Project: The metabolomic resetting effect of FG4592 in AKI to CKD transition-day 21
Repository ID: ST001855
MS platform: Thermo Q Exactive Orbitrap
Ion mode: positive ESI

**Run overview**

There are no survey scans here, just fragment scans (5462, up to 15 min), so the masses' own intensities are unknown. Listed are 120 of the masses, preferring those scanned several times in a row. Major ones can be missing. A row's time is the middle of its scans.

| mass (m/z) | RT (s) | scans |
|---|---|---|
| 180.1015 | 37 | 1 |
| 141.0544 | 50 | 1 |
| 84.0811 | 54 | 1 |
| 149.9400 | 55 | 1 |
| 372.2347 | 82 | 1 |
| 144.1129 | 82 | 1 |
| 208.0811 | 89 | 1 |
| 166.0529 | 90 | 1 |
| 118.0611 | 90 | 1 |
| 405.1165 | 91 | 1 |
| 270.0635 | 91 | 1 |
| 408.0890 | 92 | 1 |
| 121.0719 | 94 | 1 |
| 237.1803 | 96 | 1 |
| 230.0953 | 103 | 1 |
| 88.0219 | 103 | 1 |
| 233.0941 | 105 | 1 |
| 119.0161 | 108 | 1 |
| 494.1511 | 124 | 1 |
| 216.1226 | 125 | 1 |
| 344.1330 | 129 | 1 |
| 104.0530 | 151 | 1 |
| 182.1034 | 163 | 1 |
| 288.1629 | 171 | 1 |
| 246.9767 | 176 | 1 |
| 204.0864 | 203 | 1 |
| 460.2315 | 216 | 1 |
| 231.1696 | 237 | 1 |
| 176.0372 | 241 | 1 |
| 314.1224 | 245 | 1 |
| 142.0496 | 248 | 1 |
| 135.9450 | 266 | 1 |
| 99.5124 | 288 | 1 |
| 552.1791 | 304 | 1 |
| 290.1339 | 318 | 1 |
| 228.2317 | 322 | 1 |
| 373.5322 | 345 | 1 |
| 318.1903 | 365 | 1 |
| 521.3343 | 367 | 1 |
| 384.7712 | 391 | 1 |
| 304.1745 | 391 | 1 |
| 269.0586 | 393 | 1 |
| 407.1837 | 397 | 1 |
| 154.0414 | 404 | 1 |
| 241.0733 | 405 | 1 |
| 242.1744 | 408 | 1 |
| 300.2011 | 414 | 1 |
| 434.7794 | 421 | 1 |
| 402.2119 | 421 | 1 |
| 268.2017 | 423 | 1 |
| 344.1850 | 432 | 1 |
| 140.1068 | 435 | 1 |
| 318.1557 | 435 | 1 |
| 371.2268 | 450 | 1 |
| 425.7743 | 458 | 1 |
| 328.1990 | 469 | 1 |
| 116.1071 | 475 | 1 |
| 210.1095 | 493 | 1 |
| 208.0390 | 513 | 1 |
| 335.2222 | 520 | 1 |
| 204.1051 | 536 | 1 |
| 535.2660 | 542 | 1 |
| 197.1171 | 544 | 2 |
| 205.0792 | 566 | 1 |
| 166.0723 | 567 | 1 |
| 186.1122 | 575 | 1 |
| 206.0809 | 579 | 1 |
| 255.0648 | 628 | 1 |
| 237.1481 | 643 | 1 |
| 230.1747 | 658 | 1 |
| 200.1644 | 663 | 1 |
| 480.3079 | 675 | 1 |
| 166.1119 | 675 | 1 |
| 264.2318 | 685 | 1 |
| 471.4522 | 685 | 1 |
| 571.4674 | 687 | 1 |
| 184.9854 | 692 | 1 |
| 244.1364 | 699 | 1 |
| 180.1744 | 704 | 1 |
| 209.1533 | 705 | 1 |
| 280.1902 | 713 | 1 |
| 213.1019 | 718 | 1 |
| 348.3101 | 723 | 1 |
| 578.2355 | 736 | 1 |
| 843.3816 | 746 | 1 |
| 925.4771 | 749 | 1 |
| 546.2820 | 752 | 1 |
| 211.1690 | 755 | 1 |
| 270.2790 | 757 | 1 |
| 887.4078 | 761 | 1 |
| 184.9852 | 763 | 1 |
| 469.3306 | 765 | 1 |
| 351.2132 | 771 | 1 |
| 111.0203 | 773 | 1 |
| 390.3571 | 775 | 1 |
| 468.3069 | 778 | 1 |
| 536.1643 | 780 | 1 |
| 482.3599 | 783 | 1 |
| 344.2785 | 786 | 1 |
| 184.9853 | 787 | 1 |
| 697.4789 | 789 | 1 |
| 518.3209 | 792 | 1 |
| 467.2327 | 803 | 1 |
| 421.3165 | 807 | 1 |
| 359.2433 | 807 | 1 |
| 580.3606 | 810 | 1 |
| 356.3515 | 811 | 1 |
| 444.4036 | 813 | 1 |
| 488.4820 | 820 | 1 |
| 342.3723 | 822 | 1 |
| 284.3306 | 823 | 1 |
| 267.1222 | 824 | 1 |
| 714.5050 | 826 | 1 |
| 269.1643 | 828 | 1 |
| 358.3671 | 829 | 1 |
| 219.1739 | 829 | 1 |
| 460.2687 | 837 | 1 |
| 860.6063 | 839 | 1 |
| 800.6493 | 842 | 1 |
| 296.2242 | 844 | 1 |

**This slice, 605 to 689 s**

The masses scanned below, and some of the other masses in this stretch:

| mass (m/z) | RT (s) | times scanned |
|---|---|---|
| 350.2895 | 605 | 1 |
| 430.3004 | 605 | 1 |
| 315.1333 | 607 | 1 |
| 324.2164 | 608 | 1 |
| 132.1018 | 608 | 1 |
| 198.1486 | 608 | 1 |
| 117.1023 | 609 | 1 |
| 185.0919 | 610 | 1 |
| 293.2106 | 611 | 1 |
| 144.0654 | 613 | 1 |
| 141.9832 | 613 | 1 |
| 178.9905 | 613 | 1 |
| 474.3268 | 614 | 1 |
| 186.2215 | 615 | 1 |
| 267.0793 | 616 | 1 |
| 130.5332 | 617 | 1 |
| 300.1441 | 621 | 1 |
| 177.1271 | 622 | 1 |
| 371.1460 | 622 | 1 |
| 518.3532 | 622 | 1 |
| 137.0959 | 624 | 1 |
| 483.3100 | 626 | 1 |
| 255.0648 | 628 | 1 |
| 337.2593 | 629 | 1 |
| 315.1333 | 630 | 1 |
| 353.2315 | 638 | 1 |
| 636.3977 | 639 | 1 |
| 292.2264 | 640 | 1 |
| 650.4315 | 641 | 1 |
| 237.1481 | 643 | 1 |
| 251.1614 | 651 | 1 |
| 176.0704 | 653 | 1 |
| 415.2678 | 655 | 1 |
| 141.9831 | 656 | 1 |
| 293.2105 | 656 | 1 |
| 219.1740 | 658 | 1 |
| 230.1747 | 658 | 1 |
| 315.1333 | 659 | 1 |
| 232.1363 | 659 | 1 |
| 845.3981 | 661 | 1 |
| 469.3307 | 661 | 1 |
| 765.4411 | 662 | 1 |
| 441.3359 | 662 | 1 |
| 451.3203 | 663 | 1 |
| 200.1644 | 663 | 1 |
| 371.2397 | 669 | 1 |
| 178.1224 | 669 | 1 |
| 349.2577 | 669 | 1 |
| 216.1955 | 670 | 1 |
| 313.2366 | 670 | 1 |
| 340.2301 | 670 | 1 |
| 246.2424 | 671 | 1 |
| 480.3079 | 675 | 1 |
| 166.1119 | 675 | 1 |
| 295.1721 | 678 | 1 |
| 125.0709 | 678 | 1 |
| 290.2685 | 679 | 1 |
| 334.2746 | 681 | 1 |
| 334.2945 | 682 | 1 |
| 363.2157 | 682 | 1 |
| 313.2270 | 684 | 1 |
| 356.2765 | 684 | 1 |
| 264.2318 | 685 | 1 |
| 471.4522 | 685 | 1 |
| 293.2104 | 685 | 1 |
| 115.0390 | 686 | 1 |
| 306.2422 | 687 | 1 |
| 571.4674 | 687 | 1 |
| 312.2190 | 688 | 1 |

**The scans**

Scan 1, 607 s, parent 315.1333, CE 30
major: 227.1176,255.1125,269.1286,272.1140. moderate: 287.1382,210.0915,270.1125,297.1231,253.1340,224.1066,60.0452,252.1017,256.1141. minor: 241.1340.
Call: Fragments: 255.1125 C15H15N2O2+, 227.1176 C14H15N2O+. C17H19N2O4+; most likely C17H18N2O4 as [M+H]+. No structure assigned.
Candidates for C17H18N2O4 [M+H]+, with the chance of each:
- C=CC1=C(C)C(=O)NC1=Cc1[nH]c(C=O)c(CCC(=O)O)c1C (0.18)
- C=CC1=C(C)C(=Cc2[nH]c(C=O)c(CCC(=O)O)c2C)NC1=O (0.09)
- not listed (0.73)

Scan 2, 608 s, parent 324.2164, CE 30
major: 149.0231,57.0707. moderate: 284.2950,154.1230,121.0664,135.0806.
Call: Fragments: 149.0231 C8H5O3+, 57.0707 C4H9+. C18H30NO4+; most likely C18H26O4 as [M+NH4]+. No structure assigned. Class: Benzene and substituted derivatives.

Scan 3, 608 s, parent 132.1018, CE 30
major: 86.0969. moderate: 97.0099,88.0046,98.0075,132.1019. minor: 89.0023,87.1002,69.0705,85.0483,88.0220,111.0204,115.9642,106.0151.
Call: C6H14NO2+; most likely C6H13NO2 as [M+H]+. No structure assigned. Class: Carboxylic acids and derivatives.
Candidates for C6H13NO2 [M+H]+, with the chance of each:
- Leucine, CC(C)CC(N)C(=O)O (0.13)
- Isoleucine, CCC(C)C(N)C(=O)O (0.06)
- Norleucine, CCCCC(N)C(=O)O (0.04)
- not listed (0.77)

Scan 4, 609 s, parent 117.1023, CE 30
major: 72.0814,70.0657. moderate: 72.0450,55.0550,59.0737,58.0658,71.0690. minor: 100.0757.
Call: Assigned ions: 72.0814 C4H10N+, 72.0450 C3H6NO+, 70.0657 C4H8N+, 58.0658 C3H8N+, 55.0550 C4H7+. Ion formula C5H13N2O+; adduct and structure open.

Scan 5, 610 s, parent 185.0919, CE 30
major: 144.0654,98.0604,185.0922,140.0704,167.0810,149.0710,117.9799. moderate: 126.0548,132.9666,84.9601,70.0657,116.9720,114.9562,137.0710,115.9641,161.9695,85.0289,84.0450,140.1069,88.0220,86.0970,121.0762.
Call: Peaks explained: 144.0654 C6H10NO3+, 140.0704 C7H10NO2+, 98.0604 C5H8NO+. Ion formula C8H13N2O3+; adduct and structure open.

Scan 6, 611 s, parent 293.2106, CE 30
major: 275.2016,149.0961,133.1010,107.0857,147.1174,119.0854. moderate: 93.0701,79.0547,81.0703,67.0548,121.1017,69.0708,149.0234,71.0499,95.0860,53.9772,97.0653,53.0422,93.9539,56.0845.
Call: Fragments: 275.2016 C18H27O2+, 149.0961 C10H13O+, 147.1174 C11H15+, 133.1010 C10H13+, 119.0854 C9H11+, 107.0857 C8H11+. Ion formula C18H29O3+; adduct and structure open.

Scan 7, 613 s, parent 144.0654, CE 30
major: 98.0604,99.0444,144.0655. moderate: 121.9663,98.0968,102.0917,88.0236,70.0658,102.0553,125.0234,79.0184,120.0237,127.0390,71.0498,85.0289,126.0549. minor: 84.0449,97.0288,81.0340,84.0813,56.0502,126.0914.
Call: Peaks explained: 99.0444 C5H7O2+, 98.0604 C5H8NO+. Ion formula C6H10NO3+; adduct and structure open.

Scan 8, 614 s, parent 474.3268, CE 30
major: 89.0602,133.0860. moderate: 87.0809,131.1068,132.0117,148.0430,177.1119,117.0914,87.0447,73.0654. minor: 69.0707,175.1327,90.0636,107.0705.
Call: Assigned product ions: 133.0860 C6H13O3+, 89.0602 C4H9O2+, 87.0809 C5H11O+. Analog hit: undecaethylene glycol | OCCOCCOCCOCCOCCOCCOCCOCCOCCOCCOCCO | [M+NH4]+ | delta -46.0055 | -CH2O2. 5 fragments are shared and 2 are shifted. Ion C21H48NO10+, neutral C21H44O10. The formula is firmer than the structure.

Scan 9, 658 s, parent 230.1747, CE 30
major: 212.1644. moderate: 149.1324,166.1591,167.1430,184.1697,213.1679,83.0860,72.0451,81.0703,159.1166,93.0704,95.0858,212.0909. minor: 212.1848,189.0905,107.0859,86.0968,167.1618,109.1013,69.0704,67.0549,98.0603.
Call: Peaks explained: 212.1644 C12H22NO2+, 167.1430 C11H19O+, 166.1591 C11H20N+, 149.1324 C11H17+. C12H24NO3+; most likely C12H23NO3 as [M+H]+. No structure assigned. Class: Fatty Acyls.
Candidates for C12H23NO3 [M+H]+, with the chance of each:
- 12-amino-12-oxododecanoic acid, NC(=O)CCCCCCCCCCC(=O)O (in silico) (0.21)
- not listed (0.79)

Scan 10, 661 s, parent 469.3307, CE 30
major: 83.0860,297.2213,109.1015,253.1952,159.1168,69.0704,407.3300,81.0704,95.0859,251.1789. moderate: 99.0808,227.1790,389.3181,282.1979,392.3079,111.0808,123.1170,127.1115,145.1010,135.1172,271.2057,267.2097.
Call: Peaks explained: 297.2213 C21H29O+, 253.1952 C19H25+, 159.1168 C12H15+, 109.1015 C8H13+, 83.0860 C6H11+, 69.0704 C5H9+. Ion formula C30H45O4+; adduct and structure open.

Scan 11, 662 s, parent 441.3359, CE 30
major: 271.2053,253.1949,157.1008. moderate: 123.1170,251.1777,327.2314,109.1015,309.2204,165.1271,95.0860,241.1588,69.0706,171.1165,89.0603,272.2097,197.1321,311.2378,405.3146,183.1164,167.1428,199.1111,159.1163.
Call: Peaks explained: 271.2053 C19H27O+, 253.1949 C19H25+. Ion formula C29H45O3+; adduct and structure open.

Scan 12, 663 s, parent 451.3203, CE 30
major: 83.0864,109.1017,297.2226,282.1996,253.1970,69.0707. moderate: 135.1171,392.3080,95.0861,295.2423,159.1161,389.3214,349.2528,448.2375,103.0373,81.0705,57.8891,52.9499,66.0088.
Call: Fragment formulas: 109.1017 C8H13+, 83.0864 C6H11+. Ion formula C30H43O3+; adduct and structure open.

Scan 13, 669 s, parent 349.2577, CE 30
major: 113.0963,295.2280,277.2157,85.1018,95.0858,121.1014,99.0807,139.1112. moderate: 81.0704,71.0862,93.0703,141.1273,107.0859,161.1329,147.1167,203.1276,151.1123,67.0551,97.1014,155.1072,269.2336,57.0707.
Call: Assigned product ions: 295.2280 C18H31O3+, 277.2157 C18H29O2+, 121.1014 C9H13+, 113.0963 C7H13O+, 95.0858 C7H11+, 85.1018 C6H13+. C18H37O6+; most likely C18H36O6 as [M+H]+. No structure assigned.
Candidates for C18H36O6 [M+H]+, with the chance of each:
- 9,10,12,13-Tetrahydroxyoctadecanoic acid, CCCCCC(O)C(O)CC(O)C(O)CCCCCCCC(=O)O (0.34)
- Tetrasclerol E, CCCC(O)C(O)CCC(O)C(O)CCCCCCCCC(=O)O (0.06)
- not listed (0.60)

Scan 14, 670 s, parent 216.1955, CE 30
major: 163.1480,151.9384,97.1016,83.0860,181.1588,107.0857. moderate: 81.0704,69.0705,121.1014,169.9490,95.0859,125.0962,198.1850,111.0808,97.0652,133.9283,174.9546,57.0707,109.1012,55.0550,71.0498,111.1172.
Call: Assigned product ions: 181.1588 C12H21O+, 163.1480 C12H19+, 107.0857 C8H11+, 97.1016 C7H13+, 83.0860 C6H11+, 81.0704 C6H9+. Ion formula C12H26NO2+; adduct and structure open.

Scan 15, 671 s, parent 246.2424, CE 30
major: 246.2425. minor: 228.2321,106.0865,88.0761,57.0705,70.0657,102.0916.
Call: Peaks explained: 228.2321 C14H30NO+, 57.0705 C4H9+. Ion formula C14H32NO2+; adduct and structure open.

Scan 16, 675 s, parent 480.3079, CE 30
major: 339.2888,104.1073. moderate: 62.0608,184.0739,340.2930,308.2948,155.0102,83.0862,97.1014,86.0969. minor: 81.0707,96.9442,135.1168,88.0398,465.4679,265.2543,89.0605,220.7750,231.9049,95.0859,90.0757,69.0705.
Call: Ion formula C23H47NO7P+; adduct and structure open.

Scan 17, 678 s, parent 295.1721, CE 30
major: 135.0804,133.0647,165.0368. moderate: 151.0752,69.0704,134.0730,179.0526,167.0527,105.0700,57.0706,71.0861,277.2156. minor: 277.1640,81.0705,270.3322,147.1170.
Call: Fragments: 135.0804 C9H11O+, 133.0647 C9H9O+. Tentative composition C17H27O2S+.

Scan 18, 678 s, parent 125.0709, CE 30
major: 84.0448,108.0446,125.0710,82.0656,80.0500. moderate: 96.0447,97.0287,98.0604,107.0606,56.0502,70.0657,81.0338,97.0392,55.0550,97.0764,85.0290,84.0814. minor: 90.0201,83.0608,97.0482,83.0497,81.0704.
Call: Fragment formulas: 108.0446 C6H6NO+, 84.0448 C4H6NO+, 82.0656 C5H8N+, 80.0500 C5H6N+. Ion formula C6H9N2O+; adduct and structure open.

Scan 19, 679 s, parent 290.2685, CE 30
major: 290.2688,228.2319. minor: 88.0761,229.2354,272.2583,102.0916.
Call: Fragment formulas: 272.2583 C16H34NO2+, 228.2319 C14H30NO+, 102.0916 C5H12NO+, 88.0761 C4H10NO+. C16H36NO3+; most likely C16H35NO3 as [M+H]+. No structure assigned.
Candidates for C16H35NO3 [M+H]+, with the chance of each:
- N,N-bis(2-hydroxyethyl)dodecan-1-amine oxide, CCCCCCCCCCCC[N+]([O-])(CCO)CCO (0.23)
- 2-[decyl-[2-(2-hydroxyethoxy)ethyl]amino]ethanol, CCCCCCCCCCN(CCO)CCOCCO (0.21)
- 1-[bis(2-hydroxyethyl)amino]dodecan-2-ol, CCCCCCCCCCC(O)CN(CCO)CCO (0.05)
- not listed (0.51)

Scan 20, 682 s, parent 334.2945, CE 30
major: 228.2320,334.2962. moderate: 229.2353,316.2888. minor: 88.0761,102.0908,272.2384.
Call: Peaks explained: 228.2320 C14H30NO+, 88.0761 C4H10NO+. C18H40NO4+; most likely C18H39NO4 as [M+H]+. No structure assigned.
Candidates for C18H39NO4 [M+H]+, with the chance of each:
- CCCCCCCCCCN(CCO)CCOCCOCCO (in silico) (0.17)
- not listed (0.83)

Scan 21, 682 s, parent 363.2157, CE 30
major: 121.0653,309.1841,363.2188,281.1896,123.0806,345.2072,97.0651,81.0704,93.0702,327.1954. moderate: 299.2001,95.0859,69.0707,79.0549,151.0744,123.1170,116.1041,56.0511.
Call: C21H31O5+; most likely C21H30O5 as [M+H]+. No structure assigned.
Candidates for C21H30O5 [M+H]+, with the chance of each:
- 18-hydroxycorticosterone, CC12CCC(=O)C=C1CCC1C2C(O)CC2(CO)C(C(=O)CO)CCC12 (0.24)
- CC12CCC(=O)C=C1CCC1C2C(O)CC2(C)C(C(O)C(=O)O)CCC12 (0.12)
- CC12CCC(=O)C=C1CCC1C3CCC(O)(C(=O)CO)C3(C)CCC12O (0.11)
- Hydrocortisone, CC12CCC(=O)C=C1CCC1C2C(O)CC2(C)C1CCC2(O)C(=O)CO (0.09)
- 6-Hydroxycorticosterone, CC12CCC(=O)C=C1C(O)CC1C2C(O)CC2(C)C(C(=O)CO)CCC12 (0.06)
- not listed (0.38)

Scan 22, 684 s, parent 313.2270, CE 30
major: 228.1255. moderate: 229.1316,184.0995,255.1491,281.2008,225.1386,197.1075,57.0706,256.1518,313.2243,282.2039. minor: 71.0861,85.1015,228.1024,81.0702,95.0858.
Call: Assigned product ions: 281.2008 C19H25N2+, 255.1491 C16H19N2O+, 225.1386 C15H17N2+, 197.1075 C13H13N2+. C20H29N2O+; most likely C20H28N2O as [M+H]+. No structure assigned.

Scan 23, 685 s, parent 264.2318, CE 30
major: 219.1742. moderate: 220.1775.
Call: Ion formula C17H30NO+; adduct and structure open.

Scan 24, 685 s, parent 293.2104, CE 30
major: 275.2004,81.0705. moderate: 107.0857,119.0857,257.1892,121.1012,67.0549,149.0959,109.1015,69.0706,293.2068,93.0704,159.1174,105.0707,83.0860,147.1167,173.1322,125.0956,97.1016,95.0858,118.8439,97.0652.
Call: Fragments: 275.2004 C18H27O2+, 121.1012 C9H13+, 119.0857 C9H11+, 107.0857 C8H11+, 81.0705 C6H9+, 67.0549 C5H7+. Ion formula C18H29O3+; adduct and structure open.

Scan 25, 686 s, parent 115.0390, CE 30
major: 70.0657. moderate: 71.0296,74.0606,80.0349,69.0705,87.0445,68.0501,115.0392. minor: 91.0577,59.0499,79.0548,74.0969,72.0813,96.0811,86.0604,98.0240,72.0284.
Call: By mass alone: 87.0445 C4H7O2+. The spectrum may be mixed.

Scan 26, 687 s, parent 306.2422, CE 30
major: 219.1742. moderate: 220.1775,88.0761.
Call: Fragment formulas: 219.1742 C15H23O+, 88.0761 C4H10NO+. Ion formula C19H32NO2+; adduct and structure open.

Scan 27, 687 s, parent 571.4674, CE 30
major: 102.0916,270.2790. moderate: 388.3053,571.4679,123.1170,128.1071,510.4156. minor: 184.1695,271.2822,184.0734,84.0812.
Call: Peaks explained: 388.3053 C21H42NO5+, 270.2790 C17H36NO+, 102.0916 C5H12NO+. Tentative composition C32H63N2O6+.

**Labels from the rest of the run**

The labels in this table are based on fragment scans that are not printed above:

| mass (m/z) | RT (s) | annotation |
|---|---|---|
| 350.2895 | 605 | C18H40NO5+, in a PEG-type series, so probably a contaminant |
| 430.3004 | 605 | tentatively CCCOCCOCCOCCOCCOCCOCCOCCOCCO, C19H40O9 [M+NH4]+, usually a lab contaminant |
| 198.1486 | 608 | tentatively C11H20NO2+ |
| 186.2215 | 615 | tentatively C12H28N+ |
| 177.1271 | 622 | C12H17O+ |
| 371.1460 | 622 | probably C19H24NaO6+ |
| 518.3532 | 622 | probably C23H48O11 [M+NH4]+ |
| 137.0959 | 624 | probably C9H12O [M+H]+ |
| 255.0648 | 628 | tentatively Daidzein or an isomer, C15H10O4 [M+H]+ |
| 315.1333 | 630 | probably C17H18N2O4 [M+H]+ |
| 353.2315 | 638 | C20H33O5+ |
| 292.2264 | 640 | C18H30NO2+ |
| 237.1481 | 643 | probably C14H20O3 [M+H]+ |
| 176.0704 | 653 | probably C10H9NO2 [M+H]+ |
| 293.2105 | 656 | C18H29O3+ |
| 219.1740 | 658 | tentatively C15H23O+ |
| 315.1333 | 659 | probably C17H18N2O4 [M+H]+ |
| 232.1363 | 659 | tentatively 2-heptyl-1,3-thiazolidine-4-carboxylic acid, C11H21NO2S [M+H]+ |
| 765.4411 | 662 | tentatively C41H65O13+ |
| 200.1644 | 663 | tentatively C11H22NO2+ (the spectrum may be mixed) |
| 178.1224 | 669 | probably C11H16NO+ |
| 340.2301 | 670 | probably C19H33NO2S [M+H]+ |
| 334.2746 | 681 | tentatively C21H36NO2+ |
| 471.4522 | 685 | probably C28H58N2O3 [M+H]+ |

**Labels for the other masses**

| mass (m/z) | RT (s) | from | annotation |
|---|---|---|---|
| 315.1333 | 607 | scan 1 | probably C17H18N2O4 [M+H]+ |
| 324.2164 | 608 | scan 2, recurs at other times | probably C18H26O4 [M+NH4]+ (perhaps background, or a peak's tail) |
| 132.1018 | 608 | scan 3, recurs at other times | probably C6H13NO2 [M+H]+ (perhaps background, or a peak's tail) |
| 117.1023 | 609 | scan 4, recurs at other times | C5H13N2O+ (perhaps background, or a peak's tail) |
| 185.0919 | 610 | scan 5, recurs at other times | C8H13N2O3+ (perhaps background, or a peak's tail) |
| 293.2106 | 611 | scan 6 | C18H29O3+ |
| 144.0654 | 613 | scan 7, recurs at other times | C6H10NO3+ (perhaps background, or a peak's tail) |
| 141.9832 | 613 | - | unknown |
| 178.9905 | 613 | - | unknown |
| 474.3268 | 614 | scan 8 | probably C21H44O10 [M+NH4]+ |
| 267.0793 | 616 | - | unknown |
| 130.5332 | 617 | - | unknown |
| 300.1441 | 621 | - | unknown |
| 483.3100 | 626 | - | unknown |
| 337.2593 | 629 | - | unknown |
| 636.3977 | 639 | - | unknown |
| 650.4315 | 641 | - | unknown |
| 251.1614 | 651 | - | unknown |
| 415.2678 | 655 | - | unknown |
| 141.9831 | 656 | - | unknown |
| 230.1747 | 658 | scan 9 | probably C12H23NO3 [M+H]+ |
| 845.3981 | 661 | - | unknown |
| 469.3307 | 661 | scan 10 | C30H45O4+ |
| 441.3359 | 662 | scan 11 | C29H45O3+ |
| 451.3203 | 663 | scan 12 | C30H43O3+ |
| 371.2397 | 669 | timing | probably [M+Na]+ of the molecule that gives 349.2577 (C18H36O6) |
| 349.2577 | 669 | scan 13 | probably C18H36O6 [M+H]+ |
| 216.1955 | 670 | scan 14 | C12H26NO2+ |
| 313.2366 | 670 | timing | probably [M+H-2H2O]+ of the molecule that gives 349.2577 (C18H36O6) |
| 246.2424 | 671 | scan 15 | C14H32NO2+ |
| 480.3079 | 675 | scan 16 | C23H47NO7P+ |
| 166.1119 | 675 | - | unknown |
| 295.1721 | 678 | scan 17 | tentatively C17H27O2S+ |
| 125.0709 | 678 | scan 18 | C6H9N2O+ |
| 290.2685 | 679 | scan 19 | probably C16H35NO3 [M+H]+ |
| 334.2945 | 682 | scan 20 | probably C18H39NO4 [M+H]+ |
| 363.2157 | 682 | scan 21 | probably C21H30O5 [M+H]+ |
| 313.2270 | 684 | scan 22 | probably C20H28N2O [M+H]+ |
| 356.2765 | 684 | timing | probably [M+Na]+ of the molecule that gives 334.2945 (C18H39NO4) |
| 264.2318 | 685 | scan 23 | C17H30NO+ |
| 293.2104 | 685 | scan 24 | C18H29O3+ |
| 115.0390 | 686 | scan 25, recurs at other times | unknown (perhaps background, or a peak's tail) |
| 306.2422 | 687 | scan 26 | C19H32NO2+ |
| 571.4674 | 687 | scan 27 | tentatively C32H63N2O6+ |
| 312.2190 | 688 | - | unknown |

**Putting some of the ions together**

- At 669 s, 3 masses probably come from one molecule, C18H36O6: 349.2577 [M+H]+, 371.2397 [M+Na]+ and 313.2366 [M+H-2H2O]+.
- At 682 s, 2 masses probably come from one molecule, C18H39NO4: 334.2945 [M+H]+ and 356.2765 [M+Na]+.